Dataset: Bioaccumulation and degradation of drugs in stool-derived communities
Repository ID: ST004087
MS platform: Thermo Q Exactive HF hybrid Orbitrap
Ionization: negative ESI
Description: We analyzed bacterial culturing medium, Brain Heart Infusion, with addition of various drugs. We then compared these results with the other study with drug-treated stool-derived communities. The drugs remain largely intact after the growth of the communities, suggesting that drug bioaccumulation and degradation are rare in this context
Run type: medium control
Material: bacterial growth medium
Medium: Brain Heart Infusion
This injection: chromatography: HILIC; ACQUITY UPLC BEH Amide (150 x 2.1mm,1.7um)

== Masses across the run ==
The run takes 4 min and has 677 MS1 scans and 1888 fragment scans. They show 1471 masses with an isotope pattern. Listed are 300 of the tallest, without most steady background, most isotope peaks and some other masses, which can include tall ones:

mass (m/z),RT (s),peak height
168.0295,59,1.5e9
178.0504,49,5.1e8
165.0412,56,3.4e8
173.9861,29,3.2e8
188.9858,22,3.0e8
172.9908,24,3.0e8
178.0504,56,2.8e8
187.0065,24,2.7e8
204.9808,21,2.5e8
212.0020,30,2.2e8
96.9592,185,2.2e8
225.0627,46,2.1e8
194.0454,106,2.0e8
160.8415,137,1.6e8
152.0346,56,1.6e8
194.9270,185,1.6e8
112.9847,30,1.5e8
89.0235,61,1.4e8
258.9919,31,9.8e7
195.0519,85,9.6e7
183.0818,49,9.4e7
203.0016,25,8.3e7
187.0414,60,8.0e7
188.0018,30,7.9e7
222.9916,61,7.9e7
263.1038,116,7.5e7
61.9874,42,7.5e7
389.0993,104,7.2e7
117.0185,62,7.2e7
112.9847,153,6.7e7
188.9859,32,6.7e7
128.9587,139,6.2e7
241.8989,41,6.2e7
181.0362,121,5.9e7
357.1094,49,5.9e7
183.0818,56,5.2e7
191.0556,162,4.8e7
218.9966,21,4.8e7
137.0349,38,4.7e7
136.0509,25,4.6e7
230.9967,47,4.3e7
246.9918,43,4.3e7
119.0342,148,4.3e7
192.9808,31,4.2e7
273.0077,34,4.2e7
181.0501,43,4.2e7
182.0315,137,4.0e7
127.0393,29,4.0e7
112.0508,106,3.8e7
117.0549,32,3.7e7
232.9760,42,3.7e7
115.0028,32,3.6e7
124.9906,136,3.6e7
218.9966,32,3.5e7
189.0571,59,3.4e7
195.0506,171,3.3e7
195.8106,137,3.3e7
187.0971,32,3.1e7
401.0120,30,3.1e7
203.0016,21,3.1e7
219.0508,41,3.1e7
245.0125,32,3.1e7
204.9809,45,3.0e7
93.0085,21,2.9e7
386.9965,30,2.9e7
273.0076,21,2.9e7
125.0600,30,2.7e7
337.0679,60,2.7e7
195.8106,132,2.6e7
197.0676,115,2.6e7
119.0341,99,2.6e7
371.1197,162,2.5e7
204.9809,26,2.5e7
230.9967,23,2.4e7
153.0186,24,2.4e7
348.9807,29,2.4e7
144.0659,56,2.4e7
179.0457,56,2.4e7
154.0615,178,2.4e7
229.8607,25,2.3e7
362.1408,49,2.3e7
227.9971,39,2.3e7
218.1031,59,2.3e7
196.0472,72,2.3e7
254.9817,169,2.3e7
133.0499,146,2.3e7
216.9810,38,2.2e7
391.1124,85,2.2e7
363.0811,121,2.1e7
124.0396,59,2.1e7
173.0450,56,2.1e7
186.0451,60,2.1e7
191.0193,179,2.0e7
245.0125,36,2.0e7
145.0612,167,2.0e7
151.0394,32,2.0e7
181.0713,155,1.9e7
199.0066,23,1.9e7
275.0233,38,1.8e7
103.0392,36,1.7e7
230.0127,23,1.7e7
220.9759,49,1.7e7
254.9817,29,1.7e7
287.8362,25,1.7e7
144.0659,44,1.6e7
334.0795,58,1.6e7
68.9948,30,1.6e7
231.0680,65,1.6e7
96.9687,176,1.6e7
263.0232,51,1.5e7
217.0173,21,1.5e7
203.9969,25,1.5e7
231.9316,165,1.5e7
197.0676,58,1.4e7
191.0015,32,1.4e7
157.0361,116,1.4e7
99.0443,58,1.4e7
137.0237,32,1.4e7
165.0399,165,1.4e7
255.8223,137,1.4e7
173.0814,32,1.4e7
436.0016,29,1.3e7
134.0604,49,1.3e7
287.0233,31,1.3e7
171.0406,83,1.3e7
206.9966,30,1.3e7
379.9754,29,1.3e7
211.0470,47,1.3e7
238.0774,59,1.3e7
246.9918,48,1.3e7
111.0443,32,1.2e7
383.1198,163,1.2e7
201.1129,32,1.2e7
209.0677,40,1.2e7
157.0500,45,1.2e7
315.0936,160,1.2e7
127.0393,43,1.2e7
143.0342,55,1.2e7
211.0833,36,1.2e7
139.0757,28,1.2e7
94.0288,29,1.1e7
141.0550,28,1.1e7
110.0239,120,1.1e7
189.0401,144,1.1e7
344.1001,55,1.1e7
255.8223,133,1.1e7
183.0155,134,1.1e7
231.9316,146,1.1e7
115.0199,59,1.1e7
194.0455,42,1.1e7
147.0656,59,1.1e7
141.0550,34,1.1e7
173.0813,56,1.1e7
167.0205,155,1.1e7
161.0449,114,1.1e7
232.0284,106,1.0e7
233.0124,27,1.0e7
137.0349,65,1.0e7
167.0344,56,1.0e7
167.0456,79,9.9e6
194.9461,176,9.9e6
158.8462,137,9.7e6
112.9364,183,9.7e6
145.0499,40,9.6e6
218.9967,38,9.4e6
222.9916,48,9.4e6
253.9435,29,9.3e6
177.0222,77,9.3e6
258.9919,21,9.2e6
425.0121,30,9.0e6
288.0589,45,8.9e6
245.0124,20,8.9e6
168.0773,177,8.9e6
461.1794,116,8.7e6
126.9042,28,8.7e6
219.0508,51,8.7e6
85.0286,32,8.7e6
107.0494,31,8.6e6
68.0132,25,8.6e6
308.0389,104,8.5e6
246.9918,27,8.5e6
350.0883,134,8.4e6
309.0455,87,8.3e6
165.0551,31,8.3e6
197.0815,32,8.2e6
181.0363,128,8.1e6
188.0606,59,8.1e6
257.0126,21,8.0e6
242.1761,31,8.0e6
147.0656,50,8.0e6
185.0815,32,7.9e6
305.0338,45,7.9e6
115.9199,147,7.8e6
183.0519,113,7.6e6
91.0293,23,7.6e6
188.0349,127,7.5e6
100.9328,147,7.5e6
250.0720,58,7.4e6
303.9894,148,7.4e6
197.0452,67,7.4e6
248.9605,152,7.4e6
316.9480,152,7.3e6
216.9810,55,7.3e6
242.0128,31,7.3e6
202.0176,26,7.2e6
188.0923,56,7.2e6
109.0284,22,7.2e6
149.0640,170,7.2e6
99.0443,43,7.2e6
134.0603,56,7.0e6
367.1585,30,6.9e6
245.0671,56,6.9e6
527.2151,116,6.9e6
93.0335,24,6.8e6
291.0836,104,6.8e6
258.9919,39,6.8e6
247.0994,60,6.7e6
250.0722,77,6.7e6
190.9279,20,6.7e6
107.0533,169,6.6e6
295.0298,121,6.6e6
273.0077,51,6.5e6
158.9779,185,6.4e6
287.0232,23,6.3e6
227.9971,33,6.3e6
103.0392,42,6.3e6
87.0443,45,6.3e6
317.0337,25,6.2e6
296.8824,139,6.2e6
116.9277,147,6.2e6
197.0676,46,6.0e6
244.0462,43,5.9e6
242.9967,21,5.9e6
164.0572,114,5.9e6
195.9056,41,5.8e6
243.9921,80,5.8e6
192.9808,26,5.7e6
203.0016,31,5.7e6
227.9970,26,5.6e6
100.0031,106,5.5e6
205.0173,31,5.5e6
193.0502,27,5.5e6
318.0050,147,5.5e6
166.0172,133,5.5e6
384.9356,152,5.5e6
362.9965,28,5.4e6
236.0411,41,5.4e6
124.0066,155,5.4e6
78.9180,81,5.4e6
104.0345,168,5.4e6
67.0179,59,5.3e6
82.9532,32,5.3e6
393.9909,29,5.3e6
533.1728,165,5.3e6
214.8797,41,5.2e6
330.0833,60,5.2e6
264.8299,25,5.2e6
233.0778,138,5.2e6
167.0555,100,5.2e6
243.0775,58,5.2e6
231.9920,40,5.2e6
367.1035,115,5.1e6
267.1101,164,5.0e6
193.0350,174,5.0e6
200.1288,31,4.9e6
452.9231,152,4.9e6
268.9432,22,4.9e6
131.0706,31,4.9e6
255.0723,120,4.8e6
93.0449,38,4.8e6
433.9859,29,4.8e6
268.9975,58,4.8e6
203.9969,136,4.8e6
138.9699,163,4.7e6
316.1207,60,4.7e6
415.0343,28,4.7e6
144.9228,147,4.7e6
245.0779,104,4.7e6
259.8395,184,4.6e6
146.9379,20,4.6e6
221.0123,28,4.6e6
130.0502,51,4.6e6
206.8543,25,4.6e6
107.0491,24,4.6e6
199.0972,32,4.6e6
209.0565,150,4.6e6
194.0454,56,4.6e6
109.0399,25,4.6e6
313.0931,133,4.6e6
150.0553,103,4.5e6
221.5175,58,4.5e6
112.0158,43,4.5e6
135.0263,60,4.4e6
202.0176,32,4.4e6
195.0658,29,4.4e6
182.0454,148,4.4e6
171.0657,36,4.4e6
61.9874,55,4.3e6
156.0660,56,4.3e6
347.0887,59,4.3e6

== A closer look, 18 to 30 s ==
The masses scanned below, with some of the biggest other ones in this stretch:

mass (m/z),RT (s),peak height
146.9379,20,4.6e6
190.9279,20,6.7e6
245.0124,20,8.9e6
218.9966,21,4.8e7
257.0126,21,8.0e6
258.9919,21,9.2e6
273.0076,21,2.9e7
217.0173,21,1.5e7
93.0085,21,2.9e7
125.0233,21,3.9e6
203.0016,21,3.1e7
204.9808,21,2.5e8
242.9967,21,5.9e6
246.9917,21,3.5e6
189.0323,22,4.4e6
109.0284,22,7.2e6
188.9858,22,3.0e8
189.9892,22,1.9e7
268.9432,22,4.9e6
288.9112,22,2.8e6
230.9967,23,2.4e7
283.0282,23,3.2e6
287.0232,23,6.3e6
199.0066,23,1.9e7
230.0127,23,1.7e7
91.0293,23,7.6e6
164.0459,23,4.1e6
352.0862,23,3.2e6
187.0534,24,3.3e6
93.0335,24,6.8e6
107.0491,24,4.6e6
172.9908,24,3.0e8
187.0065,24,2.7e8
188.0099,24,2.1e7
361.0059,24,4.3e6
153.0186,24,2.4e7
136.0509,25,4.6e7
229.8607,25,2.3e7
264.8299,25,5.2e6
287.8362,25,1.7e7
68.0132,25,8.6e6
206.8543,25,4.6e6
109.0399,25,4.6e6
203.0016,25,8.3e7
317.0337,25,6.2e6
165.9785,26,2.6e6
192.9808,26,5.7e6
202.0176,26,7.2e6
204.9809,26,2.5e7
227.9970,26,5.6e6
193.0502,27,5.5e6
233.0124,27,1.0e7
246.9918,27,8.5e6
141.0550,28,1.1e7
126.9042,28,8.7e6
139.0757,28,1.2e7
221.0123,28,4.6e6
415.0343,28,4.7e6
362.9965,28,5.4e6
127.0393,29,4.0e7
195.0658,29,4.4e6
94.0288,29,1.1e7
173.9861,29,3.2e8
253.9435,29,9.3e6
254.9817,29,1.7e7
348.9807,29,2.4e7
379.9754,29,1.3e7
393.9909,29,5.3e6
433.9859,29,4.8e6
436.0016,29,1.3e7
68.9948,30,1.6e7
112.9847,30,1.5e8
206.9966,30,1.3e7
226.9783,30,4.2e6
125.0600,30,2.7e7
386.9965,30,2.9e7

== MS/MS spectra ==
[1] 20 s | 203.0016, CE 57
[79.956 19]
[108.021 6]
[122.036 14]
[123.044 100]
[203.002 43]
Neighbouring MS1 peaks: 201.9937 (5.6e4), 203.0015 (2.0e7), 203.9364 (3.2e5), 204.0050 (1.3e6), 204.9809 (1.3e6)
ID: Likely formula C7H8O5S ([M-H]-, ion C7H7O5S-). Confidence 0.98. Class: Organic sulfuric acids and derivatives.
Ranked candidates for C7H8O5S [M-H]-:
  0.26 2-Methoxyphenol sulfate, COc1ccccc1OS(=O)(=O)O
  0.07 3-Methoxyphenol sulfate, COc1cccc(OS(=O)(=O)O)c1
  0.67 not listed

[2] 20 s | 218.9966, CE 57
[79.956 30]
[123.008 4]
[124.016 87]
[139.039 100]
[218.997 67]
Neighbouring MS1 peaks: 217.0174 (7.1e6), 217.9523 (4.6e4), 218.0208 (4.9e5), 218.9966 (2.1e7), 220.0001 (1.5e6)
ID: Likely formula C7H8O6S ([M-H]-, ion C7H7O6S-). Confidence 1.00. Class: Organic sulfuric acids and derivatives.
Ranked candidates for C7H8O6S [M-H]-:
  0.15 (4-hydroxy-2-methoxyphenyl) hydrogen sulfate, COc1cc(O)ccc1OS(=O)(=O)O
  0.07 COc1cc(OS(=O)(=O)O)ccc1O (in silico)
  0.06 2-methylpyrogallol sulfate, COc1c(O)cccc1OS(=O)(=O)O
  0.72 not listed

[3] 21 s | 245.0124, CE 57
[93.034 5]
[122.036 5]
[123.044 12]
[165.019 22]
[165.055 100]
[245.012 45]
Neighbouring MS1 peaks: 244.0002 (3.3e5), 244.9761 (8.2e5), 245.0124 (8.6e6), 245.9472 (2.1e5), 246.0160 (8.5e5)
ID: Likely formula C9H10O6S ([M-H]-, ion C9H9O6S-). Confidence 0.97.
Ranked candidates for C9H10O6S [M-H]-:
  0.12 Paeonol sulfate, COc1ccc(C(C)=O)c(OS(=O)(=O)O)c1
  0.88 not listed

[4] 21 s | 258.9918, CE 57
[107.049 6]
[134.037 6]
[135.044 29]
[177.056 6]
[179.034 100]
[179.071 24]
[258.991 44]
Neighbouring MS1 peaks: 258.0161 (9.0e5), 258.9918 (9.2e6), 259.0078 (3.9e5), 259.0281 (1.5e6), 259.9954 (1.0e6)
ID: Likely formula C9H8O7S ([M-H]-, ion C9H7O7S-). Confidence 0.97.

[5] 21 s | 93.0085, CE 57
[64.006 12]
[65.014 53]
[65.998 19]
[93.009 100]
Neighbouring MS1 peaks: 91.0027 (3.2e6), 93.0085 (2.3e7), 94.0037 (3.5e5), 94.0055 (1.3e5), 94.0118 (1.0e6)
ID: Precursor loses HCN to 65.998, CO to 65.014. [M-H]- of C4H2N2O; best candidate, uncertain: 2-(hydroxymethylidene)propanedinitrile, N#CC(C#N)=CO. Confidence 0.52.
Ranked candidates for C4H2N2O [M-H]-:
  0.52 2-(hydroxymethylidene)propanedinitrile, N#CC(C#N)=CO
  0.48 not listed

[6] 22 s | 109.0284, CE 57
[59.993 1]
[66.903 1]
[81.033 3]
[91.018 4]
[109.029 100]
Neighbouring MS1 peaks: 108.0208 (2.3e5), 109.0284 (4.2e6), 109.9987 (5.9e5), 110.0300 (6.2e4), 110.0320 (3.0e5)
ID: Composition C6H5O2-; not identified further. May be an in-source fragment. Confidence 0.92.

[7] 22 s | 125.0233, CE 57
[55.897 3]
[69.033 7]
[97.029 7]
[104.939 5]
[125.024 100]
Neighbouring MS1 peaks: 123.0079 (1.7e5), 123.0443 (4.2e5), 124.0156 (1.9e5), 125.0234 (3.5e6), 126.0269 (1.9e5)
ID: Precursor loses CO to 97.029. Likely formula C6H6O3 ([M-H]-, ion C6H5O3-). Confidence 0.89.
Ranked candidates for C6H6O3 [M-H]-:
  0.16 Hydroxyquinol, Oc1ccc(O)c(O)c1
  0.05 3-hydroxy-5-methylpyran-2-one, Cc1coc(=O)c(O)c1
  0.05 2,3-Dimethylmaleic anhydride, CC1=C(C)C(=O)OC1=O
  0.04 5-hydroxyl methyl furfural, Cc1cc(O)oc1C=O
  0.70 not listed

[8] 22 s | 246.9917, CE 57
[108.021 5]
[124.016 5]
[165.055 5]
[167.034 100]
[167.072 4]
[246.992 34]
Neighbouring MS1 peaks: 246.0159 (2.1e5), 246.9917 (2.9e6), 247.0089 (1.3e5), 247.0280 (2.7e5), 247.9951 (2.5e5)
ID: Likely formula C8H8O7S ([M-H]-, ion C8H7O7S-). Confidence 0.96. Class: Benzene and substituted derivatives.
Ranked candidates for C8H8O7S [M-H]-:
  0.12 COC(=O)c1ccc(O)c(OS(=O)(=O)O)c1 (in silico)
  0.09 COC(=O)c1ccc(OS(=O)(=O)O)c(O)c1 (in silico)
  0.79 not listed

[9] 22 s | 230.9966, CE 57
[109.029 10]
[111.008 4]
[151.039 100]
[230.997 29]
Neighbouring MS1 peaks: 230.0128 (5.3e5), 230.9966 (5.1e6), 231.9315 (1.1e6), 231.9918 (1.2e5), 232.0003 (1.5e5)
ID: Likely formula C8H8O6S ([M-H]-, ion C8H7O6S-). Confidence 0.85.

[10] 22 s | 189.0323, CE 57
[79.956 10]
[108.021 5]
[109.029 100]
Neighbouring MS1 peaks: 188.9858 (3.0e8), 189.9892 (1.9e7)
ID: Tentative formulas, best first: C7H10O4P-, score 0.17. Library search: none. The spectrum may be mixed.

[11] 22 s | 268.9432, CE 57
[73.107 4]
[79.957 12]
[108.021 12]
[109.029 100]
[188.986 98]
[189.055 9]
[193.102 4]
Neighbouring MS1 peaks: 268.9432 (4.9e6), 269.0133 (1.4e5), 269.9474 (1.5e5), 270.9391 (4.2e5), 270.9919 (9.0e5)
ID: Precursor loses SO3 to 188.986. Likely formula C6H6O8S2 ([M-H]-, ion C6H5O8S2-). Confidence 0.75.
Ranked candidates for C6H6O8S2 [M-H]-:
  0.18 Tiron free acid, O=S(=O)(O)c1cc(O)c(O)c(S(=O)(=O)O)c1
  0.12 persilic acid, O=S(=O)(O)c1cc(O)c(S(=O)(=O)O)cc1O
  0.03 4,6-dihydroxybenzene-1,3-disulfonic acid, O=S(=O)(O)c1cc(S(=O)(=O)O)c(O)cc1O
  0.67 not listed

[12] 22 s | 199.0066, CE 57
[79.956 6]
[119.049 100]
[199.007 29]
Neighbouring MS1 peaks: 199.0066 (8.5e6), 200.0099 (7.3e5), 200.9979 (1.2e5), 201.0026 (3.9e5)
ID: Likely formula C8H8O4S ([M-H]-, ion C8H7O4S-). Confidence 1.00.
Ranked candidates for C8H8O4S [M-H]-:
  0.13 4-vinylphenol sulfate, C=Cc1ccc(OS(=O)(=O)O)cc1
  0.04 (3-ethenylphenyl)oxidanesulfonic acid, C=Cc1cccc(OS(=O)(=O)O)c1
  0.83 not listed

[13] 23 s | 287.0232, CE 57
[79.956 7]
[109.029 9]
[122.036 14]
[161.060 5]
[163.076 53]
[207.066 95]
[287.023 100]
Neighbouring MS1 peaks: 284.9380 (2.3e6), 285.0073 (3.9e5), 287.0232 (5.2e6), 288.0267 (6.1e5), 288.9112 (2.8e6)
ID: Likely formula C11H12O7S ([M-H]-, ion C11H11O7S-). Confidence 0.94.
Ranked candidates for C11H12O7S [M-H]-:
  0.21 O=C1CCC(Cc2ccc(OS(=O)(=O)O)c(O)c2)O1
  0.12 O=C1CCC(Cc2ccc(O)c(OS(=O)(=O)O)c2)O1
  0.67 not listed

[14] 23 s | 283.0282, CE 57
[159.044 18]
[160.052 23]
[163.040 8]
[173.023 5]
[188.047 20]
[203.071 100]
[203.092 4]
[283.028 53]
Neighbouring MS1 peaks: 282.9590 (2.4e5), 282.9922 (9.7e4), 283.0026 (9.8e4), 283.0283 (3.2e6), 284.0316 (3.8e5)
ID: Precursor loses SO3 to 203.071. Tentative formulas, best first: C12H11O6S-, score 0.75. If right, neutral C12H12O6S, [M-H]-. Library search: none.

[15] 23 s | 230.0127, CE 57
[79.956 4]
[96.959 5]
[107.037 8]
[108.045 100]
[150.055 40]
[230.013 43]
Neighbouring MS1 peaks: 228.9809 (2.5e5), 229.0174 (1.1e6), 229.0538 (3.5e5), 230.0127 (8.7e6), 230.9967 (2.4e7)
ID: Precursor loses SO3 to 150.055. Likely 2-Hydroxyacetanilide sulfate, CC(=O)Nc1ccccc1OS(=O)(=O)O (C8H9NO5S, [M-H]-). Confidence 0.76. Class: Organic sulfuric acids and derivatives.
Ranked candidates for C8H9NO5S [M-H]-:
  0.76 2-Hydroxyacetanilide sulfate, CC(=O)Nc1ccccc1OS(=O)(=O)O
  0.24 not listed

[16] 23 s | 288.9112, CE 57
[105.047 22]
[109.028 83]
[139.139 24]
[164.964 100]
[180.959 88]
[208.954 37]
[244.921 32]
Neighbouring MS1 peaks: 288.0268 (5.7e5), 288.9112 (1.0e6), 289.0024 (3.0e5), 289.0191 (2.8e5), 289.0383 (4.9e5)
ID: Likely inorganic or metal-containing ion. Confidence 0.80. The spectrum may be mixed.

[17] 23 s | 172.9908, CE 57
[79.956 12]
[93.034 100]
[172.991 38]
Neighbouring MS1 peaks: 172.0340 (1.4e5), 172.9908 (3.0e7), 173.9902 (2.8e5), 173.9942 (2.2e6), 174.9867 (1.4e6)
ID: Precursor loses SO3 to 93.034. Likely formula C6H6O4S ([M-H]-, ion C6H5O4S-). Confidence 0.87.
Ranked candidates for C6H6O4S [M-H]-:
  0.20 O-phenolsulfonic acid, O=S(=O)(O)c1ccccc1O
  0.18 Phenylsulfate, O=S(=O)(O)Oc1ccccc1
  0.09 Phenolsulfonic acid, O=S(=O)(O)c1ccc(O)cc1
  0.09 m-Phenolsulfonic acid, O=S(=O)(O)c1cccc(O)c1
  0.08 4-oxocyclohexa-1,5-diene-1-sulfonic acid, O=C1C=CC(S(=O)(=O)O)=CC1
  0.36 not listed

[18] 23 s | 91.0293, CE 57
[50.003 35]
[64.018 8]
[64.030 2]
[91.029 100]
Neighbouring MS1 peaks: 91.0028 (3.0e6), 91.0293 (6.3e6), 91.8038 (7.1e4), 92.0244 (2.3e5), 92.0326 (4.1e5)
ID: Likely formula C5H4N2 ([M-H]-, ion C5H3N2-). Confidence 0.97.
Ranked candidates for C5H4N2 [M-H]-:
  0.34 Pyrrole-2-carbonitrile, N#Cc1ccc[nH]1
  0.06 1H-pyrrole-3-carbonitrile, N#Cc1cc[nH]c1
  0.03 pent-2-enedinitrile, N#CC=CCC#N
  0.57 not listed

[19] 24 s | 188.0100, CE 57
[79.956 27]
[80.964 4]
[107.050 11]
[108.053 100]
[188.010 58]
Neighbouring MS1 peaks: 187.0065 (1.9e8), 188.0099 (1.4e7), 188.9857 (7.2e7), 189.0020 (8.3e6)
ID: Precursor loses SO3 to 108.053. Composition C7H7O4S-; not identified further. What was isolated is the M+1 isotope of that ion.

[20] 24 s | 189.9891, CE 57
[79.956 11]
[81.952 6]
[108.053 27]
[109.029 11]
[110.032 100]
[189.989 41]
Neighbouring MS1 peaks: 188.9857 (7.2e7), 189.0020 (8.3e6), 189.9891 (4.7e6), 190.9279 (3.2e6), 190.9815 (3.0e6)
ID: Precursor loses SO3 to 110.032. Composition C6H5O5S-; not identified further. What was isolated is the M+1 isotope of that ion.

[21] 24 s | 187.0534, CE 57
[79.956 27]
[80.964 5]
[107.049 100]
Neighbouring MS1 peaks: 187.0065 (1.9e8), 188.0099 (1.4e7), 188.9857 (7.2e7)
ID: Tentative formulas, best first: C7H11N2O2S-, score 0.37. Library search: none. The spectrum may be mixed.

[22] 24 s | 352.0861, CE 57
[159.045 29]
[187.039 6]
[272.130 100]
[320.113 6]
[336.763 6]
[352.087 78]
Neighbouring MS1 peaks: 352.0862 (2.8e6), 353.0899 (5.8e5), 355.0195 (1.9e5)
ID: Precursor loses SO3 to 272.130. Tentative formulas, best first: C16H18NO6S-, score 0.52. If right, neutral C16H19NO6S, [M-H]-. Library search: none.

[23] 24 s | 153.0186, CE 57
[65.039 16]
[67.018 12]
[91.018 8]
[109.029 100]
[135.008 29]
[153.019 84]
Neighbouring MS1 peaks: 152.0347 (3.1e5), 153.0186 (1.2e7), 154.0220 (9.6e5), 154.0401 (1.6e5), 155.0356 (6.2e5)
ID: Composition C7H5O4-; not identified further. May be an in-source fragment. Confidence 0.92.

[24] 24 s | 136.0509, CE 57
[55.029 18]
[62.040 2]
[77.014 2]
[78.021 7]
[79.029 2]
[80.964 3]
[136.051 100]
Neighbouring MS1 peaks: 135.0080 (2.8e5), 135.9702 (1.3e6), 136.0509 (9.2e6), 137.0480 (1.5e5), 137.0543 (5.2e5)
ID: Formula C6H7N3O ([M-H]-), rings plus double bonds: 5. No structure assigned.

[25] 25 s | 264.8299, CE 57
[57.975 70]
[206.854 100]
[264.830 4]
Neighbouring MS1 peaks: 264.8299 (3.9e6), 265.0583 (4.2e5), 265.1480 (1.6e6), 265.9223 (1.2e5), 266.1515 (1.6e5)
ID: Likely inorganic or metal-containing ion. Confidence 0.65.

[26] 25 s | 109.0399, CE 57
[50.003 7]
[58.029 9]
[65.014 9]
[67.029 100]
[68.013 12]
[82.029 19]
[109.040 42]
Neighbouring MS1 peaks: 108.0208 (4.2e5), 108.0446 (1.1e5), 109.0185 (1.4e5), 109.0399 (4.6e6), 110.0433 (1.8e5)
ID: Composition C5H5N2O-; not identified further. This ion alone may not settle the call. Confidence 0.97.

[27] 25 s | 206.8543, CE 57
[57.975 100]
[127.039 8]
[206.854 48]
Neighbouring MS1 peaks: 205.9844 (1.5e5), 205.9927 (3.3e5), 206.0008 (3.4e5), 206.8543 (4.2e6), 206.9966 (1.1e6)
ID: Likely inorganic or metal-containing ion. Confidence 0.65.

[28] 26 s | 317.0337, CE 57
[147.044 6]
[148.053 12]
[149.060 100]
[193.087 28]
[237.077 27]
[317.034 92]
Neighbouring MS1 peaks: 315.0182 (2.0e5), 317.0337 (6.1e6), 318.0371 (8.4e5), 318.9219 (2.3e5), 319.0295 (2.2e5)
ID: Probably not a sample metabolite as such: calcium adduct ion, CaC14H13O6-. Confidence 0.52.

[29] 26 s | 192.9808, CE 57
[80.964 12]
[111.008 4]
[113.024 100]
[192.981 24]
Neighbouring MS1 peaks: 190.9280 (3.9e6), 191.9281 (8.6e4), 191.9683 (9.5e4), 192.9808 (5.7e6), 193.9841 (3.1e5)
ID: Tentative composition C5H5O6S-. Confidence 0.64.

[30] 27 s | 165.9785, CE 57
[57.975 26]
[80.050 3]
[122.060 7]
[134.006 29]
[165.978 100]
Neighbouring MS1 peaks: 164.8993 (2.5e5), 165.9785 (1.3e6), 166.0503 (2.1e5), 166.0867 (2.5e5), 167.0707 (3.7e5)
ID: [M-H]- of C7H5NS2; best candidate, uncertain: 2-Mercaptobenzothiazole, Sc1nc2ccccc2s1. Confidence 0.68.
Ranked candidates for C7H5NS2 [M-H]-:
  0.68 2-Mercaptobenzothiazole, Sc1nc2ccccc2s1
  0.32 not listed

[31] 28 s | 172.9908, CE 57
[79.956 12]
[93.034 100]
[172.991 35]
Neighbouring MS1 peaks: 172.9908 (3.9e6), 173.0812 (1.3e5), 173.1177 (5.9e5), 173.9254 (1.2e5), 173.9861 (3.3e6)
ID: Composition C6H5O4S-; not identified further. Confidence 1.00.

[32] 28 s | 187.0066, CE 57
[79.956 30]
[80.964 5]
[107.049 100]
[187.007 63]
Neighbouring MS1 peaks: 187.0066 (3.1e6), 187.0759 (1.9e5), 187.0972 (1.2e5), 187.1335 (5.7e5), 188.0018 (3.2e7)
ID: Composition C7H7O4S-; not identified further. Confidence 1.00. Class: Organic sulfuric acids and derivatives.

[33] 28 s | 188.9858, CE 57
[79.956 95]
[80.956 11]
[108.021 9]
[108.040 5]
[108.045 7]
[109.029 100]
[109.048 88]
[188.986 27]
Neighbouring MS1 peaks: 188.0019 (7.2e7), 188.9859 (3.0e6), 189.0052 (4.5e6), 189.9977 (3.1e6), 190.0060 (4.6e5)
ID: Likely formula C6H6O5S ([M-H]-, ion C6H5O5S-). Confidence 0.97. Class: Benzene and substituted derivatives.
Ranked candidates for C6H6O5S [M-H]-:
  0.17 Dobesilic acid, O=S(=O)(O)c1cc(O)ccc1O
  0.17 Quinol sulfate, O=S(=O)(O)Oc1ccc(O)cc1
  0.06 Pyrocatechol sulfate, O=S(=O)(O)Oc1ccccc1O
  0.60 not listed

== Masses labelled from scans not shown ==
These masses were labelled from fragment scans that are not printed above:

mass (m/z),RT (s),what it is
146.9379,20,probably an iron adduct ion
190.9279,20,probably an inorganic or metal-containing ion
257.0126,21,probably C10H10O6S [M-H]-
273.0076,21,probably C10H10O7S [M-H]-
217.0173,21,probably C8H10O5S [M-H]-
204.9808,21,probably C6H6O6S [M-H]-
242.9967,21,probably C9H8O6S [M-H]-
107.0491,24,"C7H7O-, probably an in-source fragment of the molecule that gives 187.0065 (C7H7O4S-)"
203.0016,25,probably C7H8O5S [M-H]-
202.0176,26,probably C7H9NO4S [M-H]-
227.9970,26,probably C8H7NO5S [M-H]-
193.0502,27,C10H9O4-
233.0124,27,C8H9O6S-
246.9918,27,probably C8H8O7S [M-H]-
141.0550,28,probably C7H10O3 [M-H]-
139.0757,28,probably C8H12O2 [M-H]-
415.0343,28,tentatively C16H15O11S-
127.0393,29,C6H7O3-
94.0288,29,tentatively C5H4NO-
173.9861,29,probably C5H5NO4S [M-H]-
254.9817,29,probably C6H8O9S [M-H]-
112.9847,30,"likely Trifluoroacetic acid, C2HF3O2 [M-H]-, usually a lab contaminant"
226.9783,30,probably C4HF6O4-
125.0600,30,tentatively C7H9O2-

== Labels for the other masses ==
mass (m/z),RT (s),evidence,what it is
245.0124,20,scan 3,probably C9H10O6S [M-H]-
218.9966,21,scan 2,probably C7H8O6S [M-H]-
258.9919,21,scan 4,probably C9H8O7S [M-H]-
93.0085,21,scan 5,"tentatively 2-(hydroxymethylidene)propanedinitrile, C4H2N2O [M-H]-"
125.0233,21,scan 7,probably C6H6O3 [M-H]-
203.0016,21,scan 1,probably C7H8O5S [M-H]-
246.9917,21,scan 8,probably C8H8O7S [M-H]-
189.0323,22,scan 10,no label
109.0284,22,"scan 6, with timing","C6H5O2-, probably an in-source fragment of the molecule that gives 230.9967 (C8H8O6S)"
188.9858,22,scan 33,probably C6H6O5S [M-H]-
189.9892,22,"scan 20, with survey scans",probably an isotope peak of 188.9858
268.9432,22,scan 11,probably C6H6O8S2 [M-H]-
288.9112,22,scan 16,probably an inorganic or metal-containing ion
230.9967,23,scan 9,probably C8H8O6S [M-H]-
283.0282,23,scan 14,no label
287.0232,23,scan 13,probably C11H12O7S [M-H]-
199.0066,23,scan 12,probably C8H8O4S [M-H]-
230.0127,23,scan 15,"likely 2-Hydroxyacetanilide sulfate, C8H9NO5S [M-H]-"
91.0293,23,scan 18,probably C5H4N2 [M-H]-
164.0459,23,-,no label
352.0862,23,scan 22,no label
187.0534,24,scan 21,no label
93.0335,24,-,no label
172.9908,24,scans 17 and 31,probably C6H6O4S [M-H]-
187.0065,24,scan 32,C7H7O4S-
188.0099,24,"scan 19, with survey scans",probably an isotope peak of 187.0065
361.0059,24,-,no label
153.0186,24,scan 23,C7H5O4-
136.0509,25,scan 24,probably C6H7N3O [M-H]-
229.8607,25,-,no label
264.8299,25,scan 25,probably an inorganic or metal-containing ion
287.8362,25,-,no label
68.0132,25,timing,probably an in-source fragment of the molecule that gives 109.0399 (C5H5N2O-)
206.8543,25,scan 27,probably an inorganic or metal-containing ion
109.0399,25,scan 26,probably C5H5N2O-
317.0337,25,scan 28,probably a calcium adduct ion
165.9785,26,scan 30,"tentatively 2-Mercaptobenzothiazole, C7H5NS2 [M-H]-, usually a lab contaminant"
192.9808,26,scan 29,tentatively C5H5O6S-
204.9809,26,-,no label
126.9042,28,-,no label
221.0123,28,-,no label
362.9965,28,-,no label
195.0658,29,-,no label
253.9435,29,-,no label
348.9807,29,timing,probably [2M-H]- of the molecule that gives 173.9861 (C5H5NO4S)
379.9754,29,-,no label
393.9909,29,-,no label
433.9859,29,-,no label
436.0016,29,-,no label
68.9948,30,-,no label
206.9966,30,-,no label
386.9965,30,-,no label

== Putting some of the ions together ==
- At 23 s, 2 masses probably come from one molecule, C8H8O6S: 230.9967 [M-H]- and 109.0284 fragment.
- At 29 s, 2 masses probably come from one molecule, C5H5NO4S: 173.9861 [M-H]- and 348.9807 [2M-H]-.